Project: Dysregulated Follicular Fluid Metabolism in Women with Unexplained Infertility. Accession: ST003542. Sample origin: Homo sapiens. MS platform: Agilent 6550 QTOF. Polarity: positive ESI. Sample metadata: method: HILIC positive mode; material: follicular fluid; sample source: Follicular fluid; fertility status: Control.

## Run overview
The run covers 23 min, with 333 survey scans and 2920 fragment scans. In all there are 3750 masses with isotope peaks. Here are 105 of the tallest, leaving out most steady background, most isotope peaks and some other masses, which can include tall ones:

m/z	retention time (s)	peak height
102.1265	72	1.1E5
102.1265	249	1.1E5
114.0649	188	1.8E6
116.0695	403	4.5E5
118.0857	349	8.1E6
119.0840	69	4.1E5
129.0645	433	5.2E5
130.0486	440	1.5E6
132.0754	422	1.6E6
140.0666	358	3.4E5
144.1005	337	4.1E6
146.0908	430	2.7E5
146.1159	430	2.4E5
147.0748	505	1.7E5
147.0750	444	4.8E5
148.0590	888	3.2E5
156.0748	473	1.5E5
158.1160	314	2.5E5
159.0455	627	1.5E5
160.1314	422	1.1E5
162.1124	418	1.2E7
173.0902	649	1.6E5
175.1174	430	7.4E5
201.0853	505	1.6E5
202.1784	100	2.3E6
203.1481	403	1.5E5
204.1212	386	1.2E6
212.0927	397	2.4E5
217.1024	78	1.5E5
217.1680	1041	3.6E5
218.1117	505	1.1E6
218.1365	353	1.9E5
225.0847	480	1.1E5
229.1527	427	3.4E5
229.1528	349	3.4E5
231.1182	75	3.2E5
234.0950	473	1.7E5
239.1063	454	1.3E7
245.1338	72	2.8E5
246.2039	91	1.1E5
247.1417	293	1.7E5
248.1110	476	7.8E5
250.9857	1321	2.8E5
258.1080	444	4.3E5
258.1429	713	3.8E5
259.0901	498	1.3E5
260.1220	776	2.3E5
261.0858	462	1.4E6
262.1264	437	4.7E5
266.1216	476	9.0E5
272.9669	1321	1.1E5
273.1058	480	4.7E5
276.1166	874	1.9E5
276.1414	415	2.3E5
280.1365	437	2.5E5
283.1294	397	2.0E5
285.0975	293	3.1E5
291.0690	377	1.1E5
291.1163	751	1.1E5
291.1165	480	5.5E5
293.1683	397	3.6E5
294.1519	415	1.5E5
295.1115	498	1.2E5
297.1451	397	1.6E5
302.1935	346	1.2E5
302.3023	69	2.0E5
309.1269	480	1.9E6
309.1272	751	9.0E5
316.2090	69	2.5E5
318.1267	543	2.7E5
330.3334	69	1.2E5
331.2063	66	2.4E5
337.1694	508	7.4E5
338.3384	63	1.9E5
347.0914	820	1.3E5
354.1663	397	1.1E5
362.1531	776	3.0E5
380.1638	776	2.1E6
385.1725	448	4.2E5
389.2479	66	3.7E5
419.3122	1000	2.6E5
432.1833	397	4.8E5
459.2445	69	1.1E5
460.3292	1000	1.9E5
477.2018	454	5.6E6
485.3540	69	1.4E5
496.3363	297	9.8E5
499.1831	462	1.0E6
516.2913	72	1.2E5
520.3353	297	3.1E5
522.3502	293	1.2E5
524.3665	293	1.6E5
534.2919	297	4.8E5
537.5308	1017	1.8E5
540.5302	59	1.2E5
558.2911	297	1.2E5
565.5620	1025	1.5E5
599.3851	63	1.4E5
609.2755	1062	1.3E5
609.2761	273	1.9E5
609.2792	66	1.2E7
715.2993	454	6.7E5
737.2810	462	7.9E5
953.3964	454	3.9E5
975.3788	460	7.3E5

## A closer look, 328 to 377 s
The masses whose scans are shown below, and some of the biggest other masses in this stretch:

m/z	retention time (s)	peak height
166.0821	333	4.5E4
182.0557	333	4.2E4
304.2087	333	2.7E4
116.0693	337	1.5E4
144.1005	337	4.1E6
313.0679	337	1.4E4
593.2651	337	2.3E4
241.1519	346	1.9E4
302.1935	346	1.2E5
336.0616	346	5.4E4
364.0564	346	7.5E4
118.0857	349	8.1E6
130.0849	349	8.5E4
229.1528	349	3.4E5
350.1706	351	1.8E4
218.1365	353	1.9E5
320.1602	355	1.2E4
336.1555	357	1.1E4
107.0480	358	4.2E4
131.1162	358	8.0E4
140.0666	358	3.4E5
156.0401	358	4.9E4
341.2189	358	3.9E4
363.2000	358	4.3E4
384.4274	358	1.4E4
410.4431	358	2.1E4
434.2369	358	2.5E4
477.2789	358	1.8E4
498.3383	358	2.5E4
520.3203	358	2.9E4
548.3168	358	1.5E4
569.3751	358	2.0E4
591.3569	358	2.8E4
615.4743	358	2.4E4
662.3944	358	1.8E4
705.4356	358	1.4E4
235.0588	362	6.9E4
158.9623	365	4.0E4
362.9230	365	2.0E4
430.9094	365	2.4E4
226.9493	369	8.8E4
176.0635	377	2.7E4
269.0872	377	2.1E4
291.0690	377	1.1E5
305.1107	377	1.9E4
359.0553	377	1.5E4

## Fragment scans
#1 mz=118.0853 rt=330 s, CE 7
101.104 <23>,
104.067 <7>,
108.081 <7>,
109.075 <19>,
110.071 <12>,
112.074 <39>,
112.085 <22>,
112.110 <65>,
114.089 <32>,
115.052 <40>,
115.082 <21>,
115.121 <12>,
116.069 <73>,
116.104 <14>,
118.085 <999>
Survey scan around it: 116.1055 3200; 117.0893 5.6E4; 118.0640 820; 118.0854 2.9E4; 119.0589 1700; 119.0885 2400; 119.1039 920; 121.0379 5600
Best ion formula, uncertain: C5H12NO2+.

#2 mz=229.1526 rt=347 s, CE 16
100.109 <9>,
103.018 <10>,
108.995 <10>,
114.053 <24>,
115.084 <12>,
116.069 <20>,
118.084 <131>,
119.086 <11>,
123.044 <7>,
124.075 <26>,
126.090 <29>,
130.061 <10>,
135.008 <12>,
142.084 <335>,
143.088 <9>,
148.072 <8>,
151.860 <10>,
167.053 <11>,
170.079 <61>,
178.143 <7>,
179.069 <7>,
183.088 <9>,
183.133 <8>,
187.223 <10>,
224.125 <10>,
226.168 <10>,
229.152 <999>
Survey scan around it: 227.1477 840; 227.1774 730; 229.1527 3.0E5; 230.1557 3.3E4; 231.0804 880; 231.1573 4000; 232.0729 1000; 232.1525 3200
Composition C11H21N2O3+; not identified further.
Peak assignments:
  229.152 = C11H21N2O3+ precursor
  170.079 = C8H12NO3+ (loss of C3H9N)
  142.084 = C7H12NO2+ (loss of C4H9NO)
  126.090 = C7H12NO+
  124.075 = C7H10NO+
  118.084 = C5H12NO2+
  116.069 = C5H10NO2+
  114.053 = C5H8NO2+
Candidates for C11H20N2O3 [M+H]+, with the chance of each:
  38% Tmap, CC(C(=O)N1CCCC1C(=O)[O-])[N+](C)(C)C
  62% something else

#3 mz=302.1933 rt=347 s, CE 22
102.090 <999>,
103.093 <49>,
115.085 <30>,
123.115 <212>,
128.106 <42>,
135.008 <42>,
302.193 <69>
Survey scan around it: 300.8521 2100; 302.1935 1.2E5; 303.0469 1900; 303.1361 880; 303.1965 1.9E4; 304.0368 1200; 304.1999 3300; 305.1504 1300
Likely formula C15H27NO5 ([M+H]+, ion C15H28NO5+). A better scan would help confirm this.
Peak assignments:
  302.193 = C15H28NO5+ precursor
  128.106 = C7H14NO+
  123.115 = C9H15+
  102.090 = C5H12NO+
Candidates for C15H27NO5 [M+H]+, with the chance of each:
  39% CC1(C)CC(OC(=O)CCC(=O)O)CC(C)(C)N1CCO
  8% CCON1C(C)(C)CC(OC(=O)CCC(=O)O)CC1(C)C
  4% CC(O)N1C(C)(C)CC(OC(=O)CCC(=O)O)CC1(C)C
  49% something else

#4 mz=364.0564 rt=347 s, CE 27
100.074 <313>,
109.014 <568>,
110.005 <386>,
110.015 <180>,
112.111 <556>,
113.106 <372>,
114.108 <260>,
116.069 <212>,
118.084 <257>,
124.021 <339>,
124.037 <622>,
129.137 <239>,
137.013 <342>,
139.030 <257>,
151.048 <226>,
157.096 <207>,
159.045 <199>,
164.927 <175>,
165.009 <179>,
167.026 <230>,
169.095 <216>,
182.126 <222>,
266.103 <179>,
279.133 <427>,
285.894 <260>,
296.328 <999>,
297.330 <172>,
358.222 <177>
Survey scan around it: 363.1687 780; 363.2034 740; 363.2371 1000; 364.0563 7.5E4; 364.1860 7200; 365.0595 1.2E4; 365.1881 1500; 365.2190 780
By mass alone: 129.137 C7H17N2+, 116.069 C5H10NO2+, 113.106 C6H13N2+, 112.111 C7H14N+.

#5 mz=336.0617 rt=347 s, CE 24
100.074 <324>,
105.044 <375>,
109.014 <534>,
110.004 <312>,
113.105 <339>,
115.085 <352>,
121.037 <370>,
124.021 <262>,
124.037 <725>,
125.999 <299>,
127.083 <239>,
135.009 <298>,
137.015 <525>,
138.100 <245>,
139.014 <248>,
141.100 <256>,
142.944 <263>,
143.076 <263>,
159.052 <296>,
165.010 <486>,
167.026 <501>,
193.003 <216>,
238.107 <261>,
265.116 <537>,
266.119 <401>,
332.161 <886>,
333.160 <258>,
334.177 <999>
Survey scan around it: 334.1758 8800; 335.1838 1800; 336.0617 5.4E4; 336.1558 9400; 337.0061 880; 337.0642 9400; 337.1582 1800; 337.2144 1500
By mass alone: 115.085 C5H11N2O+, 105.044 C6H5N2+.

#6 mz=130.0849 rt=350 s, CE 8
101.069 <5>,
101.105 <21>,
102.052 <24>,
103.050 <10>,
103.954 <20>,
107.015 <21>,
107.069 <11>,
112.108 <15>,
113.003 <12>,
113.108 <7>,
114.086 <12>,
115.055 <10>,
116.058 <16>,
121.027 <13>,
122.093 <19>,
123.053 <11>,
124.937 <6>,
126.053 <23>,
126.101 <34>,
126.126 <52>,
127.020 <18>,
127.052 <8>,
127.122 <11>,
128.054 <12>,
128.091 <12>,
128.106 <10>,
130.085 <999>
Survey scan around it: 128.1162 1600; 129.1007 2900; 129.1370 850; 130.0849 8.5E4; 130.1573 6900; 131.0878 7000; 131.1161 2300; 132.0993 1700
Best ion formula, uncertain: C6H12NO2+. A better scan would help confirm this.

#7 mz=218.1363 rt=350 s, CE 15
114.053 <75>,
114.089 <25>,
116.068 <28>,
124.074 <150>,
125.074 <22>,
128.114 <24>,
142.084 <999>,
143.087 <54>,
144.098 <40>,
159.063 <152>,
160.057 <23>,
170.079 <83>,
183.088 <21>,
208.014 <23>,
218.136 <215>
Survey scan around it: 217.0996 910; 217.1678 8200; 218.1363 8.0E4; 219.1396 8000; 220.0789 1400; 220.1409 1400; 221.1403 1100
Best ion formula, uncertain: C10H20NO4+. A better scan would help confirm this. Some main peaks are unassigned, so the spectrum may be mixed.

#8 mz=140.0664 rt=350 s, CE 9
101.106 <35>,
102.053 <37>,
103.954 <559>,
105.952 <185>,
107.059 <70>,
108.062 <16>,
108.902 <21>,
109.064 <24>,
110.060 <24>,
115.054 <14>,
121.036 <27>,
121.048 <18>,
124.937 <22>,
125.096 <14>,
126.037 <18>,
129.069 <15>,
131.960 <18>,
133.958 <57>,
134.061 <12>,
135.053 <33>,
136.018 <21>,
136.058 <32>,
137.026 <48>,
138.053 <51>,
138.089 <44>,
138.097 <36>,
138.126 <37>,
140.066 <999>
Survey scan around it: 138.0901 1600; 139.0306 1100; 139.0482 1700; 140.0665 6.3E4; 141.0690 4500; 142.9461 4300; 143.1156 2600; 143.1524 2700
Best ion formula, uncertain: C5H11NNaO2+. Another ion of the same compound would help confirm this.

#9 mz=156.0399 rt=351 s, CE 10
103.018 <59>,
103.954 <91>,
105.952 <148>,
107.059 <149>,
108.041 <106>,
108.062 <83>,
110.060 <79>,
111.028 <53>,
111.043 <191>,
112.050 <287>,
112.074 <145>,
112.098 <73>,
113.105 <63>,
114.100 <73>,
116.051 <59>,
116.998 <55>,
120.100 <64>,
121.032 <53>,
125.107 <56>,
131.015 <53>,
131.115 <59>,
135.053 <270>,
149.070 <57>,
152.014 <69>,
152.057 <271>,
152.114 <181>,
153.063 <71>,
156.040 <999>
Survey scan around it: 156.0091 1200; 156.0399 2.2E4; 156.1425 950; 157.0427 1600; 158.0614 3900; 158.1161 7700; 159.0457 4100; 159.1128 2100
Neutral losses: CO2 to 112.050.

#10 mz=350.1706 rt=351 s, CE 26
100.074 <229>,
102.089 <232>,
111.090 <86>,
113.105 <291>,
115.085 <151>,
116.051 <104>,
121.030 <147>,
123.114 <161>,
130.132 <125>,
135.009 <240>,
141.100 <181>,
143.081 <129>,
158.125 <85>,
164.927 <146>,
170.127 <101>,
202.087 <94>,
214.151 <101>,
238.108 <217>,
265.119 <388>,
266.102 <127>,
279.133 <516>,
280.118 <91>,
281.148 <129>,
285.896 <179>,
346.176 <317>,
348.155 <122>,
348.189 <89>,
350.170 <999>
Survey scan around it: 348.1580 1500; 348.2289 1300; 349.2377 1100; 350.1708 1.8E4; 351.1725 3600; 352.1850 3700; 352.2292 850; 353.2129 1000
By mass alone: 170.127 C8H16N3O+, 130.132 C6H16N3+, 115.085 C5H11N2O+.

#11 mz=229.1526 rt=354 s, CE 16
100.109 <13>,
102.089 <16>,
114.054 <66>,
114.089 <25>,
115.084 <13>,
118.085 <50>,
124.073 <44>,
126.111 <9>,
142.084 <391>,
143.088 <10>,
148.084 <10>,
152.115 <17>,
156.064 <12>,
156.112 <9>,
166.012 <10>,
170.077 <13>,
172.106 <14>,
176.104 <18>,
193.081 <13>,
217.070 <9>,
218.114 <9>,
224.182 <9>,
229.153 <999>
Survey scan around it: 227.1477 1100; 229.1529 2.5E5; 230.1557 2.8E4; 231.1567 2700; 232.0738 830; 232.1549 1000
Likely formula C11H20N2O3 ([M+H]+, ion C11H21N2O3+). A better scan would help confirm this.
Peak assignments:
  229.153 = C11H21N2O3+ precursor
  142.084 = C7H12NO2+ (loss of C4H9NO)
  118.085 = C5H12NO2+
  114.054 = C5H8NO2+

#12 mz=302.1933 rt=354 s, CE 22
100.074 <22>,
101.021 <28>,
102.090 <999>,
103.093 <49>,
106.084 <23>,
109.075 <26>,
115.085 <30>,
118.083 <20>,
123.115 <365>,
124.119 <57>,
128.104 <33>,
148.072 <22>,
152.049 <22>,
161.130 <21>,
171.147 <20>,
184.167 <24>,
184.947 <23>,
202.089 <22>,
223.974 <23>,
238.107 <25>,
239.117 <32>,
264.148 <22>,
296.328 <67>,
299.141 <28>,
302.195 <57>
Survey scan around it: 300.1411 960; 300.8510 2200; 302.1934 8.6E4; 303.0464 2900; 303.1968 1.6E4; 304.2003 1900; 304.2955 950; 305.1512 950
Ranked ion formulas (unconfirmed): C15H28NO5+ 0.62. Under C15H28NO5+: assigned ions: 123.115 C9H15+, 102.090 C5H12NO+.

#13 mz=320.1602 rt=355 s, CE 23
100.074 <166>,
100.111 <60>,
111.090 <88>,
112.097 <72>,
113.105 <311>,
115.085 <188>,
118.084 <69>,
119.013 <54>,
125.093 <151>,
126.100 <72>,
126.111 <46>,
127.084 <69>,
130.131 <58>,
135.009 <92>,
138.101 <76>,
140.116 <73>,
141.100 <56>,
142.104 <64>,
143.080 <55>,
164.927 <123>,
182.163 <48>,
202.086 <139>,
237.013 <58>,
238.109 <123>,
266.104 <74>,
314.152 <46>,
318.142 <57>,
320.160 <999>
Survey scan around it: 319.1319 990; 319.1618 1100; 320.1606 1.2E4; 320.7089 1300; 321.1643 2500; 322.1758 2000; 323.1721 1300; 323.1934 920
By mass alone: 143.080 C6H11N2O2+, 138.101 C7H12N3+, 118.084 C5H12NO2+, 115.085 C5H11N2O+, 111.090 C6H11N2+, 100.111 C6H14N+.

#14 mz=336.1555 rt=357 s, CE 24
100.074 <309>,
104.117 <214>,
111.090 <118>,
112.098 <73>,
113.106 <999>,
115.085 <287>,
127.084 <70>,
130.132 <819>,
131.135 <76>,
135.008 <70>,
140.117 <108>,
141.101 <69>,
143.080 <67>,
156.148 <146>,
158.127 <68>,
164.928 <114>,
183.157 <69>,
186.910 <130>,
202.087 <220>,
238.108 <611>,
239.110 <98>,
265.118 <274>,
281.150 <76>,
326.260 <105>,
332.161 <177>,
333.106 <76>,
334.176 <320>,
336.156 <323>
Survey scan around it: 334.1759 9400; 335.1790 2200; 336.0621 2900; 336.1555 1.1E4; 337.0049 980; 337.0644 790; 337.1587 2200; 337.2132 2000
Best ion formula, uncertain: C19H23NNaO3+. Another ion of the same compound would help confirm this. Some main peaks are unassigned, so the spectrum may be mixed.

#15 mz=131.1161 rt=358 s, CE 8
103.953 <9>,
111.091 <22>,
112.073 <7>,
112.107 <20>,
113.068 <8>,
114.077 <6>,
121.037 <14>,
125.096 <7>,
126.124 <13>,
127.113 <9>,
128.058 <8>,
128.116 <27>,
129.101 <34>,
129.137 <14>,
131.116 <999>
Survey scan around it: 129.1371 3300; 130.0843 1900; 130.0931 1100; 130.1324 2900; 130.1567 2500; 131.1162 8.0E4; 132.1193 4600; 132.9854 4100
Unknown.

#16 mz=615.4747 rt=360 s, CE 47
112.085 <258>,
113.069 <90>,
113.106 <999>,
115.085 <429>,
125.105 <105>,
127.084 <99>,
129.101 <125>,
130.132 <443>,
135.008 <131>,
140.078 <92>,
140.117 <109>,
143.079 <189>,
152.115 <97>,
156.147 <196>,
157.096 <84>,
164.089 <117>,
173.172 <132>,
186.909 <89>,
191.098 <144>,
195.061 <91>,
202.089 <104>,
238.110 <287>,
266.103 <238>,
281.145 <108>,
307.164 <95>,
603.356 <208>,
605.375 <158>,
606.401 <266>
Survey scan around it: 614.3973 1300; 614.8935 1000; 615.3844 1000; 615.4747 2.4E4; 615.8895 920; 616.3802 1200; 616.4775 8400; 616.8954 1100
By mass alone: 157.096 C7H13N2O2+, 130.132 C6H16N3+, 113.106 C6H13N2+, 112.085 C5H10N3+.

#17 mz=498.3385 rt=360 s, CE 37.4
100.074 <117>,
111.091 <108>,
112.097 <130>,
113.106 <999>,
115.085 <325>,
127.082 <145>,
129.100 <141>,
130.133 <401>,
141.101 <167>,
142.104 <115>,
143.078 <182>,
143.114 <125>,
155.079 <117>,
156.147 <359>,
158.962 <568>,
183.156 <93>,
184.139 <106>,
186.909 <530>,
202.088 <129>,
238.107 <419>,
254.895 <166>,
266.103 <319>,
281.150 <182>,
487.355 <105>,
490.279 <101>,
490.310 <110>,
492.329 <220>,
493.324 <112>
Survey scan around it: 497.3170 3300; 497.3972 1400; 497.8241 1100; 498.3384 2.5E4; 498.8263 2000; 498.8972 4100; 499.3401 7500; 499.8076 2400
By mass alone: 156.147 C8H18N3+, 130.133 C6H16N3+, 113.106 C6H13N2+, 111.091 C6H11N2+.

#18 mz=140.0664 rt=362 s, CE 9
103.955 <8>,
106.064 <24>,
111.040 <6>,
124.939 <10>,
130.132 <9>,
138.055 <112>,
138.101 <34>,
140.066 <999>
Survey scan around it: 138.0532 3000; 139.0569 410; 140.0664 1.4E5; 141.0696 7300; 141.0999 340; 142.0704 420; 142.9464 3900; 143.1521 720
Best ion formula, uncertain: C5H11NNaO2+. Another ion of the same compound would help confirm this.

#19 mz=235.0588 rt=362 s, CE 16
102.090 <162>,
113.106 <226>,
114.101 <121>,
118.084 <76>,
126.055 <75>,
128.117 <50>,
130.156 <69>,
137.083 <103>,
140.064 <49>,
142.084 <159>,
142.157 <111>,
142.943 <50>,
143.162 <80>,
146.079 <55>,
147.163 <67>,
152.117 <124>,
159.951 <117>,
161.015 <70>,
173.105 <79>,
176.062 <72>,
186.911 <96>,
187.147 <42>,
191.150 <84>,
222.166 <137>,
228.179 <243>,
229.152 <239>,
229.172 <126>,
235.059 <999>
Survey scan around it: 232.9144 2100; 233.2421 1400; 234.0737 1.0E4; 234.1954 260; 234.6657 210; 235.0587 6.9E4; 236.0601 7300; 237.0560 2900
Neutral losses: H3PO4 to 137.083. By mass alone: 126.055 C6H8NO2+, 118.084 C5H12NO2+, 114.101 C5H12N3+.

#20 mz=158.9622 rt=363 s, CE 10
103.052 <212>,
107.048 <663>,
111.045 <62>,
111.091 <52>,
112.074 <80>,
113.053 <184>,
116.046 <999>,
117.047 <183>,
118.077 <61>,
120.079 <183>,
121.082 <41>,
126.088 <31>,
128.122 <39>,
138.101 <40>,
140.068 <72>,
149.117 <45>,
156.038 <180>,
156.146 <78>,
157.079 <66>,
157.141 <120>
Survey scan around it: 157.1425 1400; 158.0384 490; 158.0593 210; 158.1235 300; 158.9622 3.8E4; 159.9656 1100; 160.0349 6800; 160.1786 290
Not annotated.

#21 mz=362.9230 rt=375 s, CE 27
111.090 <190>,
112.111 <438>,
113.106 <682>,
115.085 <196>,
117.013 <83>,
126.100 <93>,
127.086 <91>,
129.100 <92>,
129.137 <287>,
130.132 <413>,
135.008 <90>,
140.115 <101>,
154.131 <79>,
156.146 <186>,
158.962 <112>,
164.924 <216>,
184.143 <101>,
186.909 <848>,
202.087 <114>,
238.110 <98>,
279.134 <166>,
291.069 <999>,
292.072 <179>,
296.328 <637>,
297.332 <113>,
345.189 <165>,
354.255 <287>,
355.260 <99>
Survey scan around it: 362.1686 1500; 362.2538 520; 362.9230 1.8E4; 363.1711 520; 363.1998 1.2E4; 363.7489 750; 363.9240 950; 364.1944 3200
By mass alone: 130.132 C6H16N3+, 129.137 C7H17N2+, 127.086 C6H11N2O+, 115.085 C5H11N2O+, 113.106 C6H13N2+, 112.111 C7H14N+.

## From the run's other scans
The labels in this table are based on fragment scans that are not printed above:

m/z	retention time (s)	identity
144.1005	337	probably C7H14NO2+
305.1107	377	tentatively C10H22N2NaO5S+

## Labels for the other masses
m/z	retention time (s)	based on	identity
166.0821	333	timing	probably [M+Na]+ of the molecule that gives 144.1005 (C7H13NO2)
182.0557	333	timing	probably [M+K]+ of the molecule that gives 144.1005 (C7H13NO2)
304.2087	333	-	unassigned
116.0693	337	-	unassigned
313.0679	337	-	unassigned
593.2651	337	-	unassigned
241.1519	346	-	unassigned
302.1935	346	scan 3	probably C15H27NO5 [M+H]+
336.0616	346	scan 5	unassigned
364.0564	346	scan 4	unassigned
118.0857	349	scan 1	tentatively C5H12NO2+
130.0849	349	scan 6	tentatively C6H12NO2+
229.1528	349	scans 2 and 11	probably C11H20N2O3 [M+H]+
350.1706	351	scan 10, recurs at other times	unassigned (perhaps background, or a peak's tail)
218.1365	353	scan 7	tentatively C10H20NO4+ (the spectrum may be mixed)
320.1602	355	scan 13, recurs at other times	unassigned (perhaps background, or a peak's tail)
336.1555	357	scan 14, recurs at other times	tentatively C19H23NNaO3+ (the spectrum may be mixed) (perhaps background, or a peak's tail)
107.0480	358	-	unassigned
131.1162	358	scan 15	unassigned
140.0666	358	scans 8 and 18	tentatively C5H11NNaO2+
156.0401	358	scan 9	unassigned
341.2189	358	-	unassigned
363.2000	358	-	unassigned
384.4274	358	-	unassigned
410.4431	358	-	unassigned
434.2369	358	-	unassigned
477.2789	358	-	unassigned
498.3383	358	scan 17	unassigned
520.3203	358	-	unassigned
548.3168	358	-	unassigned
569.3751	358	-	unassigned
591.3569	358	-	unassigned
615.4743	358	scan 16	unassigned
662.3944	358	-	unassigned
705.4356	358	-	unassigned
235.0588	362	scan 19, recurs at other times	unassigned (perhaps background, or a peak's tail)
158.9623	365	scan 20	unassigned
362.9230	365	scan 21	unassigned
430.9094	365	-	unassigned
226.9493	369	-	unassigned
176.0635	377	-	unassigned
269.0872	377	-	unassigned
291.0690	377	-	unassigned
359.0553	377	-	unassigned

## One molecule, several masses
- At 337 s, 3 masses probably come from one molecule, C7H13NO2: 144.1005 [M+H]+, 166.0821 [M+Na]+ and 182.0557 [M+K]+.